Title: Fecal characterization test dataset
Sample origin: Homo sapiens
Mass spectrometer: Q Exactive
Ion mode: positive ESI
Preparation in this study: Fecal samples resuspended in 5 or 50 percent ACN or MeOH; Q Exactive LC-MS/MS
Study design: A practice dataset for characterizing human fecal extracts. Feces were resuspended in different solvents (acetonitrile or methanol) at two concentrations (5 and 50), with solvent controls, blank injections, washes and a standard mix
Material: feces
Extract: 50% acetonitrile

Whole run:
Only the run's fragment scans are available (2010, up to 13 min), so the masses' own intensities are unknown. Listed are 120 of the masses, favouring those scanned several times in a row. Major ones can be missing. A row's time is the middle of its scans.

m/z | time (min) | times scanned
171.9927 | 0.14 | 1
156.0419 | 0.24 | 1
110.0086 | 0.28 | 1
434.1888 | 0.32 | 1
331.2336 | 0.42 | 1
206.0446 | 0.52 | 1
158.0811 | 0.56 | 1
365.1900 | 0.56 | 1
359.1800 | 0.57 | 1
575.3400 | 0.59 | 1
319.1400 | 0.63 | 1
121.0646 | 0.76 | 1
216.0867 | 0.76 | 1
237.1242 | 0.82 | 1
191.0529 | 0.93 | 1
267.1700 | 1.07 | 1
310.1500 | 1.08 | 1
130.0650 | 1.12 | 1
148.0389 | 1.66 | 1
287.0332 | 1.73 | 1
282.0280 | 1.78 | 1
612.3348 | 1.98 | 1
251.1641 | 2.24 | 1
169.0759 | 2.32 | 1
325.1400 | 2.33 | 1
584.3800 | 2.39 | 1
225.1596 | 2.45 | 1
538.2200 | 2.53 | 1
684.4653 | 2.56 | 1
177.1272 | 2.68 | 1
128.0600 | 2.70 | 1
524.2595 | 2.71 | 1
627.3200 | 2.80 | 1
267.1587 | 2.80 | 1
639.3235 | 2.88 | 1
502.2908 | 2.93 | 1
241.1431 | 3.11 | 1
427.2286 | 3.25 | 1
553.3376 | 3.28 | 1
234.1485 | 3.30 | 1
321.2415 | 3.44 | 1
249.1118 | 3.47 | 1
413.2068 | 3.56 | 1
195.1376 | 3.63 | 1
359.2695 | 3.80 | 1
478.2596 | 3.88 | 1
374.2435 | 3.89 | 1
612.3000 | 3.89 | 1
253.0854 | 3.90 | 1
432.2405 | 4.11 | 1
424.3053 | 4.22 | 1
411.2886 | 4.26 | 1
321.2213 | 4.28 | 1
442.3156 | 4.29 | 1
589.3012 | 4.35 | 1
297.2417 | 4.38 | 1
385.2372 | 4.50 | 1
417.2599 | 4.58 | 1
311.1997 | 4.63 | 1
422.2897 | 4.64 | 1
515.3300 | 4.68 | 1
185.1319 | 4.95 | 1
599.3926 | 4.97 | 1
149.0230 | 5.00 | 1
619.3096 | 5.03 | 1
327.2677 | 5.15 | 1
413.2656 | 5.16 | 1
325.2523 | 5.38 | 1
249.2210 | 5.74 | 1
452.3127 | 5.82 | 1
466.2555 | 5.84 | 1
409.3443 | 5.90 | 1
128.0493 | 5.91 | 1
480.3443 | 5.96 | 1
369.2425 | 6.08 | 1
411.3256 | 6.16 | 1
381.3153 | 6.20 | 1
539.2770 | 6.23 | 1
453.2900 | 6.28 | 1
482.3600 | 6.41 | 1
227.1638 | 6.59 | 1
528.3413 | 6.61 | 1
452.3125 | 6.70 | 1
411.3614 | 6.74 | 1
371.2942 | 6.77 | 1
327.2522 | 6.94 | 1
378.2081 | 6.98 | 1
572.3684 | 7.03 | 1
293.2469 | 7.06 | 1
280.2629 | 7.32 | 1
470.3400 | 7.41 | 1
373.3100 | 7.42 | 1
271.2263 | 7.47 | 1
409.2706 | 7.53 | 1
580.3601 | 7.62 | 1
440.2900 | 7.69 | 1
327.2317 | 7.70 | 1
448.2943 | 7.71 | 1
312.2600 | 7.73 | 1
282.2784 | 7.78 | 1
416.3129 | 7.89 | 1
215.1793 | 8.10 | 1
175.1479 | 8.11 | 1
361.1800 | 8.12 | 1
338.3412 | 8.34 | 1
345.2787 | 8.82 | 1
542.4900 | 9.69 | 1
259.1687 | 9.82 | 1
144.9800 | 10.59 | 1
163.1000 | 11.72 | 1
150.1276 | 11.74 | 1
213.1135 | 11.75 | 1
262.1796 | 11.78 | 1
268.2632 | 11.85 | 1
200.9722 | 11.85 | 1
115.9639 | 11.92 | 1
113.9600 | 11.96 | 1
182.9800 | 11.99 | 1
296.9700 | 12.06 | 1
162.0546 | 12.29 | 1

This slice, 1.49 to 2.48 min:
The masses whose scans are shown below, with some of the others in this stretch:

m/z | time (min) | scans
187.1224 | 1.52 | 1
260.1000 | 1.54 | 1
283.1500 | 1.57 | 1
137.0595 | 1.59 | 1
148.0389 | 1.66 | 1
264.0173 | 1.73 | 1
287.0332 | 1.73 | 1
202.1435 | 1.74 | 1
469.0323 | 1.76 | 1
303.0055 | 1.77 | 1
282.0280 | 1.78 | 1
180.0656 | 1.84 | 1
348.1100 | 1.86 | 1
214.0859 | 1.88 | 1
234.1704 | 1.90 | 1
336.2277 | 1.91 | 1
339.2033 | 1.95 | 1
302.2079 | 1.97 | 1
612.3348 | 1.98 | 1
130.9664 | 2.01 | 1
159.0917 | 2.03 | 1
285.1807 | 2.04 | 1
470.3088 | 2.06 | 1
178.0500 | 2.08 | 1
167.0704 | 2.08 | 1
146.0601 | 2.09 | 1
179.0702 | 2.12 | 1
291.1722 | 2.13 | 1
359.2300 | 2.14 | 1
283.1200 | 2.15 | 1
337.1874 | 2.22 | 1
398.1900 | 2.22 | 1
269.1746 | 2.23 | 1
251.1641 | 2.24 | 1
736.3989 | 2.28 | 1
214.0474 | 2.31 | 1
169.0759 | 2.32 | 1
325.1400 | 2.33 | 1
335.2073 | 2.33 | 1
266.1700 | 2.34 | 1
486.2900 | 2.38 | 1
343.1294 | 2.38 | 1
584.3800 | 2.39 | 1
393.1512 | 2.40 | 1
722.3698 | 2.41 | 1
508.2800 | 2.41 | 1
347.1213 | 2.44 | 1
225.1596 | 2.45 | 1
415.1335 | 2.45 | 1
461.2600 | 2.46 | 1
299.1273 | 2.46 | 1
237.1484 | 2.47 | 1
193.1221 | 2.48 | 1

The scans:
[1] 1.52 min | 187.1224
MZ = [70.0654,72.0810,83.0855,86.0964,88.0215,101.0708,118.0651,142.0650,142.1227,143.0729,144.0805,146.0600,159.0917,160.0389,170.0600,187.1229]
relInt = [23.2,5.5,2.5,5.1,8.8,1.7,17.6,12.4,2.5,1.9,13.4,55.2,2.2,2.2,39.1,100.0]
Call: Ion formula C12H15N2+; adduct and structure open.

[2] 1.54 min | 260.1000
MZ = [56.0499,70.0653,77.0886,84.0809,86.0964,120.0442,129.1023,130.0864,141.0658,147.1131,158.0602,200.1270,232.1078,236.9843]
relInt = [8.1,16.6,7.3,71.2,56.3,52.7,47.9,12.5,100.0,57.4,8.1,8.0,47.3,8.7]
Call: By mass alone: 147.1131 C6H15N2O2+, 141.0658 C6H9N2O2+, 130.0864 C6H12NO2+, 129.1023 C6H13N2O+, 86.0964 C5H12N+, 84.0809 C5H10N+, 70.0653 C4H8N+, 56.0499 C3H6N+. Possible markers: 86.0964 (leucine or isoleucine immonium), 84.0809 (lysine or pipecolate immonium), 70.0653 (proline immonium). Ranked ion formulas (unconfirmed): C11H15N3NaO3+ 0.10; C6H19N3O6P+ 0.08.

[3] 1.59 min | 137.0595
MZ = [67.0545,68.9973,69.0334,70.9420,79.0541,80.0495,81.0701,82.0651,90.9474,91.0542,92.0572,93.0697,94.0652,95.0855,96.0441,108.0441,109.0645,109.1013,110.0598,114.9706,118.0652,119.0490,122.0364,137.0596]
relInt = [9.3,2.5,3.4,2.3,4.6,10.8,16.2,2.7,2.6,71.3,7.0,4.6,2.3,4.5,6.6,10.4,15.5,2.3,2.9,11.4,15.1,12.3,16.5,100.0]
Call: C8H9O2+; most likely C8H8O2 as [M+H]+. No structure assigned. Confidence 0.78.
Ranked candidates for C8H8O2 [M+H]+:
- 4-ethylcyclohexa-3,5-diene-1,2-dione, CCC1=CC(=O)C(=O)C=C1 (0.05)
- 3-ethylcyclohexa-3,5-diene-1,2-dione, CCC1=CC=CC(=O)C1=O (0.05)
- 2,6-Dimethylbenzoquinone, CC1=CC(=O)C=C(C)C1=O (0.04)
- not listed (0.86)
Assigned peaks:
- 137.0596 = precursor
- 122.0364 = C7H6O2+•
- 119.0490 = C8H7O+
- 109.0645 = C7H9O+
- 93.0697 = C7H9+
- 91.0542 = C7H7+
- 81.0701 = C6H9+
- 79.0541 = C6H7+
- 69.0334 = C4H5O+
- 67.0545 = C5H7+

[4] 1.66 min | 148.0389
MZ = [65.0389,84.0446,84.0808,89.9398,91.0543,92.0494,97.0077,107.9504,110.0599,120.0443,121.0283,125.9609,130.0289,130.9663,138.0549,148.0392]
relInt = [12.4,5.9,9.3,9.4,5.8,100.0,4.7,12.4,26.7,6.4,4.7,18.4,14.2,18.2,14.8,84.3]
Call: Ion formula C8H6NO2+; adduct and structure open. Confidence 0.99.
Ranked candidates for C8H7NO3 [M+H-H2O]+:
- Formylanthranilic acid, O=CNc1ccccc1C(=O)O (0.24)
- Isatinic acid, Nc1ccccc1C(=O)C(=O)O (0.03)
- not listed (0.73)
Assigned peaks:
- 148.0392 = precursor
- 121.0283 = C7H5O2+
- 120.0443 = C7H6NO+
- 92.0494 = C6H6N+
- 65.0389 = C5H5+

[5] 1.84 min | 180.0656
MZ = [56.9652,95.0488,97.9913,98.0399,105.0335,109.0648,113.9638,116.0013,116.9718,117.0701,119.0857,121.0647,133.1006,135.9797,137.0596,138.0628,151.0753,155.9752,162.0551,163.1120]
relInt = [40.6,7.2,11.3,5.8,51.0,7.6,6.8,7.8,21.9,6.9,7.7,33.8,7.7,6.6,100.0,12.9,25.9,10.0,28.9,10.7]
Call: C9H10NO3+; most likely C9H9NO3 as [M+H]+. No structure assigned. Confidence 0.82.
Assigned peaks:
- 162.0551 = C9H8NO2+
- 137.0596 = C8H9O2+
- 121.0647 = C8H9O+
- 109.0648 = C7H9O+
- 105.0335 = C7H5O+
- 95.0488 = C6H7O+

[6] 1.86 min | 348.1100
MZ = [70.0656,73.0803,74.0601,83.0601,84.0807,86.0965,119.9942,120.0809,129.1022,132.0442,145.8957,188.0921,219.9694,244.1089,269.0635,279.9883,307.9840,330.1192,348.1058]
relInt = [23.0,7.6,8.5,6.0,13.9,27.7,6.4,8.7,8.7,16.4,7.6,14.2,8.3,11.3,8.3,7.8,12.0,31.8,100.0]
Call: By mass alone: 129.1022 C6H13N2O+, 120.0809 C8H10N+, 86.0965 C5H12N+, 84.0807 C5H10N+, 83.0601 C4H7N2+, 74.0601 C3H8NO+, 70.0656 C4H8N+. Possible markers: 120.0809 (phenylalanine immonium), 86.0965 (leucine or isoleucine immonium), 84.0807 (lysine or pipecolate immonium).

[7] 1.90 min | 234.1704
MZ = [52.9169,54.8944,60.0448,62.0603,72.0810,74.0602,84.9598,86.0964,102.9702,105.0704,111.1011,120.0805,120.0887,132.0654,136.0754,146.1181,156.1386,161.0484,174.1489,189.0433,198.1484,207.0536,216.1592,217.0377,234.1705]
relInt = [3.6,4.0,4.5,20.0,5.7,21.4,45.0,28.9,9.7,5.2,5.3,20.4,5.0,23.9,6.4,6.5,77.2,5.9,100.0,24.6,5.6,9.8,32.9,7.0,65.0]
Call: C11H24NO4+; most likely C11H23NO4 as [M+H]+. No structure assigned. Confidence 0.76.
Assigned peaks:
- 234.1705 = precursor
- 216.1592 = C11H22NO3+
- 198.1484 = C11H20NO2+
- 174.1489 = C9H20NO2+
- 156.1386 = C9H18NO+
- 146.1181 = C7H16NO2+
- 136.0754 = C8H10NO+
- 132.0654 = C5H10NO3+
- 120.0805 = C8H10N+
- 105.0704 = C8H9+
- 86.0964 = C5H12N+
- 74.0602 = C3H8NO+
- 72.0810 = C4H10N+
- 62.0603 = C2H8NO+
- 60.0448 = C2H6NO+

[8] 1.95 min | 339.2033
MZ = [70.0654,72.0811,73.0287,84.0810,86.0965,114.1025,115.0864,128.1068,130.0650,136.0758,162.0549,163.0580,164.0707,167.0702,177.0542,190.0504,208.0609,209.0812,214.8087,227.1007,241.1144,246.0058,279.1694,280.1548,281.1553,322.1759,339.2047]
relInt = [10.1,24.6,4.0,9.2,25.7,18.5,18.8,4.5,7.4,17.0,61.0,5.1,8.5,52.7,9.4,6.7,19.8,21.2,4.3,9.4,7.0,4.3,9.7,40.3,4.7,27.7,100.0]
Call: C16H27N4O4+; most likely C16H26N4O4 as [M+H]+. No structure assigned. Confidence 0.91.
Ranked candidates for C16H26N4O4 [M+H]+:
- COc1cc(CCC(=O)NCCCCN=C(N)N)cc(OC)c1O (in silico) (0.12)
- not listed (0.88)
Assigned peaks:
- 339.2047 = precursor
- 322.1759 = C16H24N3O4+
- 280.1548 = C15H22NO4+
- 279.1694 = C15H23N2O3+
- 209.0812 = C11H13O4+
- 208.0609 = C10H10NO4+
- 177.0542 = C10H9O3+
- 167.0702 = C9H11O3+
- 164.0707 = C9H10NO2+
- 162.0549 = C9H8NO2+
- 136.0758 = C8H10NO+
- 130.0650 = C9H8N+
- 128.1068 = C7H14NO+
- 115.0864 = C5H11N2O+
- 114.1025 = C5H12N3+
- 86.0965 = C5H12N+
- 84.0810 = C5H10N+
- 73.0287 = C3H5O2+
- 72.0811 = C4H10N+
- 70.0654 = C4H8N+

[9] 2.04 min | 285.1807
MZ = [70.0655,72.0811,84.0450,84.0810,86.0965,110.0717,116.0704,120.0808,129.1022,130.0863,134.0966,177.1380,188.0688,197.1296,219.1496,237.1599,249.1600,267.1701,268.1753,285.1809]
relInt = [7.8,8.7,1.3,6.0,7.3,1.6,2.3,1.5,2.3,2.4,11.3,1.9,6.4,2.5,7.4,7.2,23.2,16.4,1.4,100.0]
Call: Tentative composition C14H25N2O4+. Confidence 0.82.
Assigned peaks:
- 285.1809 = precursor
- 267.1701 = C14H23N2O3+
- 249.1600 = C14H21N2O2+
- 237.1599 = C13H21N2O2+
- 219.1496 = C13H19N2O+
- 177.1380 = C11H17N2+
- 134.0966 = C9H12N+
- 130.0863 = C6H12NO2+
- 129.1022 = C6H13N2O+
- 120.0808 = C8H10N+
- 116.0704 = C5H10NO2+
- 86.0965 = C5H12N+
- 84.0810 = C5H10N+
- 84.0450 = C4H6NO+
- 72.0811 = C4H10N+
- 70.0655 = C4H8N+

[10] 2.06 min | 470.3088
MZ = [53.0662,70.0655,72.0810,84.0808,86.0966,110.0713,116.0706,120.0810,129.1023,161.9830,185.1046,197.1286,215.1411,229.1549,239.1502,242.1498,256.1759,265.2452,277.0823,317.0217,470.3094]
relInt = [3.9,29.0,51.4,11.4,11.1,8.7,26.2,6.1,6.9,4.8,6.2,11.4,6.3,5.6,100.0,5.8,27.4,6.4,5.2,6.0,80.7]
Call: C21H40N7O5+; most likely C21H39N7O5 as [M+H]+. No structure assigned. Confidence 0.95.
Ranked candidates for C21H39N7O5 [M+H]+:
- CC(C)C(N)C(=O)NC(CCCNC(=N)N)C(=O)NC(C(=O)N1CCCC1C(=O)O)C(C)C (in silico) (0.15)
- not listed (0.85)
Assigned peaks:
- 470.3094 = precursor
- 256.1759 = C11H22N5O2+
- 242.1498 = C11H20N3O3+
- 239.1502 = C11H19N4O2+
- 229.1549 = C11H21N2O3+
- 197.1286 = C10H17N2O2+
- 129.1023 = C6H13N2O+
- 120.0810 = C8H10N+
- 116.0706 = C5H10NO2+
- 110.0713 = C5H8N3+
- 86.0966 = C5H12N+
- 84.0808 = C5H10N+
- 72.0810 = C4H10N+
- 70.0655 = C4H8N+

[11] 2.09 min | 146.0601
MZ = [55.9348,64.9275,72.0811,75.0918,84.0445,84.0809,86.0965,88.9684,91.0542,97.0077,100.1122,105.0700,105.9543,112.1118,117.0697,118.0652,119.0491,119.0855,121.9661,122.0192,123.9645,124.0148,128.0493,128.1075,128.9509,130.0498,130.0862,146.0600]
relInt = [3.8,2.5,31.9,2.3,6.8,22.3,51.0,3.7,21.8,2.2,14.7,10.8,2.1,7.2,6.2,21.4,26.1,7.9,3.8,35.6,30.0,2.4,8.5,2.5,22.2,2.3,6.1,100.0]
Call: Tentative composition C9H8NO+. Much of the strong signal is not assigned to this ion.

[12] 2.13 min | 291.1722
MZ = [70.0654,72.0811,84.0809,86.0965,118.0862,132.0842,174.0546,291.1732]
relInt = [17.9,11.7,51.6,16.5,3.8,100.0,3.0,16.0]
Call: C13H27N2O3S+; most likely C13H26N2O3S as [M+H]+. No structure assigned. Confidence 0.94.
Assigned peaks:
- 291.1732 = precursor
- 132.0842 = C6H14NS+
- 86.0965 = C5H12N+
- 84.0809 = C5H10N+
- 72.0811 = C4H10N+
- 70.0654 = C4H8N+

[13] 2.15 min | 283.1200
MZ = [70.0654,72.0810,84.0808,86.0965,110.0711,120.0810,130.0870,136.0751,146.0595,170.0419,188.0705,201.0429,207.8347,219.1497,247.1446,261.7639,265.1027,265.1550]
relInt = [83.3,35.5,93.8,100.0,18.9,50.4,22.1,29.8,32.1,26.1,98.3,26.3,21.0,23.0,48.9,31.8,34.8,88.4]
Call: Precursor loses HCl to 247.1446. Ranked ion formulas (unconfirmed): C14H20ClN2O2+ 0.59. The first would be C14H19ClN2O2 as [M+H]+. Under C14H20ClN2O2+: assigned ions: 247.1446 C14H19N2O2+, 219.1497 C13H19N2O+, 201.0429 C8H10ClN2O2+, 146.0595 C9H8NO+, 136.0751 C8H10NO+, 130.0870 C6H12NO2+, 120.0810 C8H10N+, 86.0965 C5H12N+, 84.0808 C5H10N+, 72.0810 C4H10N+, 70.0654 C4H8N+.

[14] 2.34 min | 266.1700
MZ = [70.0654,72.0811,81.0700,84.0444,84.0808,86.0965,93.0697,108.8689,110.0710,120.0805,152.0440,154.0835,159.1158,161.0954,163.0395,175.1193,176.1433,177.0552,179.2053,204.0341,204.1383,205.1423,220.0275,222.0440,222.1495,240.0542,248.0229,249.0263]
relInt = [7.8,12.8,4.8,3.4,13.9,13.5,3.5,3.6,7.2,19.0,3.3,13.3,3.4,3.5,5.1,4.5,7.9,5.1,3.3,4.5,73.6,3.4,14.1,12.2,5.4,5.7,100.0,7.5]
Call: By mass alone: 120.0805 C8H10N+, 110.0710 C5H8N3+, 86.0965 C5H12N+, 84.0808 C5H10N+, 72.0811 C4H10N+, 70.0654 C4H8N+. Possible markers: 120.0805 (phenylalanine immonium).

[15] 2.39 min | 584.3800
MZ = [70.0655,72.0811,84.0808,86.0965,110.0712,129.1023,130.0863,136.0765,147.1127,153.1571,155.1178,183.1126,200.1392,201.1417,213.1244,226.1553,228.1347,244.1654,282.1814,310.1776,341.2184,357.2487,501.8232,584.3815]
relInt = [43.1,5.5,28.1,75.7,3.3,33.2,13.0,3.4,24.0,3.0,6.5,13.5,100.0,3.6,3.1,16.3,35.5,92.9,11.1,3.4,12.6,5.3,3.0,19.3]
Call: By mass alone: 155.1178 C8H15N2O+, 147.1127 C6H15N2O2+, 130.0863 C6H12NO2+, 129.1023 C6H13N2O+, 86.0965 C5H12N+, 84.0808 C5H10N+, 72.0811 C4H10N+, 70.0655 C4H8N+. Possible markers: 86.0965 (leucine or isoleucine immonium), 84.0808 (lysine or pipecolate immonium), 70.0655 (proline immonium). Ranked ion formulas (unconfirmed): C32H50N5O5+ 0.12.

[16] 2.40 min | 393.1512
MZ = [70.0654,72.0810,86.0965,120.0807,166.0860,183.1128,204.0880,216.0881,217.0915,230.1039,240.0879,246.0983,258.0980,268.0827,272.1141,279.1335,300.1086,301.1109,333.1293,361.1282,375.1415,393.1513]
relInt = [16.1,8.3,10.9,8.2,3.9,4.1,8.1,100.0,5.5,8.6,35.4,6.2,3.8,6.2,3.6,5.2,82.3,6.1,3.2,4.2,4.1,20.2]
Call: Tentatively COC(=O)NC(C(=O)OC)C(O)Cc1c(C)nc2n(C)c3nc[nH]c3c(=O)n12 (C16H20N6O6, [M+H]+). Confidence 0.65.
Ranked candidates for C16H20N6O6 [M+H]+:
- COC(=O)NC(C(=O)OC)C(O)Cc1c(C)nc2n(C)c3nc[nH]c3c(=O)n12 (0.65)
- COC(=O)NC(CC(O)c1c(C)nc2n(C)c3nc[nH]c3c(=O)n12)C(=O)OC (in silico) (0.03)
- not listed (0.32)
Assigned peaks:
- 393.1513 = precursor
- 375.1415 = C16H19N6O5+
- 300.1086 = C14H14N5O3+
- 279.1335 = C14H19N2O4+
- 268.0827 = C13H10N5O2+
- 246.0983 = C11H12N5O2+
- 240.0879 = C12H10N5O+
- 230.1039 = C11H12N5O+
- 216.0881 = C10H10N5O+
- 204.0880 = C9H10N5O+
- 183.1128 = C9H15N2O2+
- 120.0807 = C8H10N+
- 86.0965 = C5H12N+
- 72.0810 = C4H10N+
- 70.0654 = C4H8N+

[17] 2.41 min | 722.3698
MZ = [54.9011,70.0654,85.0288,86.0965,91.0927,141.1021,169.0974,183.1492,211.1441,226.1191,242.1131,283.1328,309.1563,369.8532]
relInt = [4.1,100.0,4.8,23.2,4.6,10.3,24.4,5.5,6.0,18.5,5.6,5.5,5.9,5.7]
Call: Ion formula C33H52N7O11+; adduct and structure open. Confidence 0.93. Class: Polypeptides.
Assigned peaks:
- 309.1563 = C14H21N4O4+
- 283.1328 = C18H19O3+
- 242.1131 = C10H16N3O4+
- 226.1191 = C10H16N3O3+
- 211.1441 = C11H19N2O2+
- 183.1492 = C10H19N2O+
- 169.0974 = C8H13N2O2+
- 141.1021 = C7H13N2O+
- 86.0965 = C5H12N+
- 85.0288 = C4H5O2+
- 70.0654 = C4H8N+

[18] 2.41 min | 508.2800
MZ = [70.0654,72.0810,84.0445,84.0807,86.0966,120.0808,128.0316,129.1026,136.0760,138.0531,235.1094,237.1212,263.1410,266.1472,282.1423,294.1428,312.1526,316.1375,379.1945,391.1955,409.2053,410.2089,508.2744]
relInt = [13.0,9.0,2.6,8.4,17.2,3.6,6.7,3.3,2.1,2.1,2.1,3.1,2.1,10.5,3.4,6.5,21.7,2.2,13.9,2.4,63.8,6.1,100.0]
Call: By mass alone: 129.1026 C6H13N2O+, 120.0808 C8H10N+, 86.0966 C5H12N+, 84.0807 C5H10N+, 72.0810 C4H10N+, 70.0654 C4H8N+. Possible markers: 86.0966 (leucine or isoleucine immonium), 70.0654 (proline immonium).

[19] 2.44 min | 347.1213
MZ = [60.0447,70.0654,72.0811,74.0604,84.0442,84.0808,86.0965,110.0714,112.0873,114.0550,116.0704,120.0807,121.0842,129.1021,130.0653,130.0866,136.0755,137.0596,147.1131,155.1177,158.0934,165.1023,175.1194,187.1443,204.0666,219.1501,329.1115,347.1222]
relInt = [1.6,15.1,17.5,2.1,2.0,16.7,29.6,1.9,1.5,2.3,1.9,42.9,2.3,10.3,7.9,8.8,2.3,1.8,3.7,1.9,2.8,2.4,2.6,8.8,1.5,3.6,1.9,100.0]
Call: [M+Na]+ of C15H20N2O6, probably Quinoxalinedione + 2Methyl +, Cc1cc2[nH]c(=O)c(=O)n(CC(O)C(O)C(O)CO)c2cc1C. Another ion of the same compound would help confirm this. Confidence 0.76.
Assigned peaks:
- 347.1222 = precursor
- 329.1115 = C15H18N2NaO5+
- 219.1501 = C13H19N2O+
- 165.1023 = C9H13N2O+
- 158.0934 = C9H13NNa+
- 155.1177 = C8H15N2O+
- 147.1131 = C6H15N2O2+
- 137.0596 = C8H9O2+
- 136.0755 = C8H10NO+
- 130.0866 = C6H12NO2+
- 130.0653 = C9H8N+
- 129.1021 = C6H13N2O+
- 120.0807 = C8H10N+
- 116.0704 = C5H10NO2+
- 114.0550 = C5H8NO2+
- 86.0965 = C5H12N+
- 84.0808 = C5H10N+
- 84.0442 = C4H6NO+
- 74.0604 = C3H8NO+
- 72.0811 = C4H10N+
- 70.0654 = C4H8N+

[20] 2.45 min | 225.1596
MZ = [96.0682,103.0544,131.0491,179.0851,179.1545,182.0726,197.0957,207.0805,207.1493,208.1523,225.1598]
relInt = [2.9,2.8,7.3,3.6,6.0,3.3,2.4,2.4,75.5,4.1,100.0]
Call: C12H21N2O2+; most likely C12H20N2O2 as [M+H]+. No structure assigned. Confidence 0.93.
Ranked candidates for C12H20N2O2 [M+H]+:
- 8-(1-methylimidazol-2-yl)octanoic acid, Cn1ccnc1CCCCCCCC(=O)O (0.15)
- not listed (0.85)
Assigned peaks:
- 225.1598 = precursor
- 207.1493 = C12H19N2O+
- 179.1545 = C11H19N2+

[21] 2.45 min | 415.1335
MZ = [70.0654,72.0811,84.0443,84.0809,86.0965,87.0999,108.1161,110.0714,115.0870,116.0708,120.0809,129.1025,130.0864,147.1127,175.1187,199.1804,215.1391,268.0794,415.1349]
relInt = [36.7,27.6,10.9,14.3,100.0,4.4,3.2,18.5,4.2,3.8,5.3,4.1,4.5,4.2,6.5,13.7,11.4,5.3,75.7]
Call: Appears at about the same time as scan 16, and the two masses fit one molecule, C16H20N6O6, as [M+H]+ there and [M+Na]+ here. Tentatively COC(=O)NC(C(=O)OC)C(O)Cc1c(C)nc2n(C)c3nc[nH]c3c(=O)n12 (C16H20N6O6, [M+Na]+). Another ion of the same compound would help confirm this. Confidence 0.55.
Assigned peaks:
- 415.1349 = precursor
- 175.1187 = C6H15N4O2+
- 147.1127 = C6H15N2O2+
- 130.0864 = C6H12NO2+
- 129.1025 = C6H13N2O+
- 120.0809 = C8H10N+
- 115.0870 = C5H11N2O+
- 110.0714 = C5H8N3+
- 86.0965 = C5H12N+
- 84.0809 = C5H10N+
- 84.0443 = C4H6NO+
- 72.0811 = C4H10N+
- 70.0654 = C4H8N+

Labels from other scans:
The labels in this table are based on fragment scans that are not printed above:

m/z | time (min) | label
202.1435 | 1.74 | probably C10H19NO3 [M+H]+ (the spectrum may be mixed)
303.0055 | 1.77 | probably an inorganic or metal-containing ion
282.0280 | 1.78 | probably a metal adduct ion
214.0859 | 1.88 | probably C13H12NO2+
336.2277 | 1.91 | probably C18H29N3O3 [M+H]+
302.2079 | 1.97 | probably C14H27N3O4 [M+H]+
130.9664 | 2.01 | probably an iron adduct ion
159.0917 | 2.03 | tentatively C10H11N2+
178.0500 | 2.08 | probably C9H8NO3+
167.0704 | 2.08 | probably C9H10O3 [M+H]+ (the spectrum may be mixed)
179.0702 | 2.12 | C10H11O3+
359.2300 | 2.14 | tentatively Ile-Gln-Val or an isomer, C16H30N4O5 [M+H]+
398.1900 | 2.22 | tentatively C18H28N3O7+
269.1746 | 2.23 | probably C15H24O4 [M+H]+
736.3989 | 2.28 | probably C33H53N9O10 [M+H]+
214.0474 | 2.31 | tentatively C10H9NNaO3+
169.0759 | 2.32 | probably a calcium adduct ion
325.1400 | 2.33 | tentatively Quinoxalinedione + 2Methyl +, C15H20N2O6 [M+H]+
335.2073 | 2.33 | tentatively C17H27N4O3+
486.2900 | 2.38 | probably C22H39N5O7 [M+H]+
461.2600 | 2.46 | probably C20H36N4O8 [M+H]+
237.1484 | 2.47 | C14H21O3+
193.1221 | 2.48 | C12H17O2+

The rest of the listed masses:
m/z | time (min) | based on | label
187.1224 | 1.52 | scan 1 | probably C12H15N2+
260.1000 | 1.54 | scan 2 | no label
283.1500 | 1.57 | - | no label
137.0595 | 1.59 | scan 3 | probably C8H8O2 [M+H]+
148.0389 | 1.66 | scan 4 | C8H6NO2+
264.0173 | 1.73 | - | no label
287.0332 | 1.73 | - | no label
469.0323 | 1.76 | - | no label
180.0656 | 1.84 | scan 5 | probably C9H9NO3 [M+H]+
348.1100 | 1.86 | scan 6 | no label
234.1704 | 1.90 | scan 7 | probably C11H23NO4 [M+H]+
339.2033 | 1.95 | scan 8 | probably C16H26N4O4 [M+H]+
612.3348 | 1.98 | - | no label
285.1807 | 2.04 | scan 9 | tentatively C14H25N2O4+
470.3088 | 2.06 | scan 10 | probably C21H39N7O5 [M+H]+
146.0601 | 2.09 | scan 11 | tentatively C9H8NO+ (the spectrum may be mixed)
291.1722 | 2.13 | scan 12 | probably C13H26N2O3S [M+H]+
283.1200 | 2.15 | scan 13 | no label
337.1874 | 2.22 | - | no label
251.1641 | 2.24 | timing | probably [M+H-H2O]+ of the molecule that gives 269.1746 (C15H24O4)
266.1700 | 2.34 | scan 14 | no label
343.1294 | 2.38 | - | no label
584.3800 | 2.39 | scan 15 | no label
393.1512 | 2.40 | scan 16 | tentatively COC(=O)NC(C(=O)OC)C(O)Cc1c(C)nc2n(C)c3nc[nH]c3c(=O)n12, C16H20N6O6 [M+H]+
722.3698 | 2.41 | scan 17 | C33H52N7O11+
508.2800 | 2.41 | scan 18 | no label
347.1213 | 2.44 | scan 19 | likely Quinoxalinedione + 2Methyl +, C15H20N2O6 [M+Na]+
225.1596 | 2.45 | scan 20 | probably C12H20N2O2 [M+H]+
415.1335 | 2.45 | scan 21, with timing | probably [M+Na]+ of the molecule that gives 393.1512 (C16H20N6O6)
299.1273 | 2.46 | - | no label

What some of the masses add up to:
- At 2.23 min, 2 masses probably come from one molecule, C15H24O4: 269.1746 [M+H]+ and 251.1641 [M+H-H2O]+.
- At 2.40 min, 2 masses probably come from one molecule, tentatively COC(=O)NC(C(=O)OC)C(O)Cc1c(C)nc2n(C)c3nc[nH]c3c(=O)n12 (C16H20N6O6): 393.1512 [M+H]+ and 415.1335 [M+Na]+.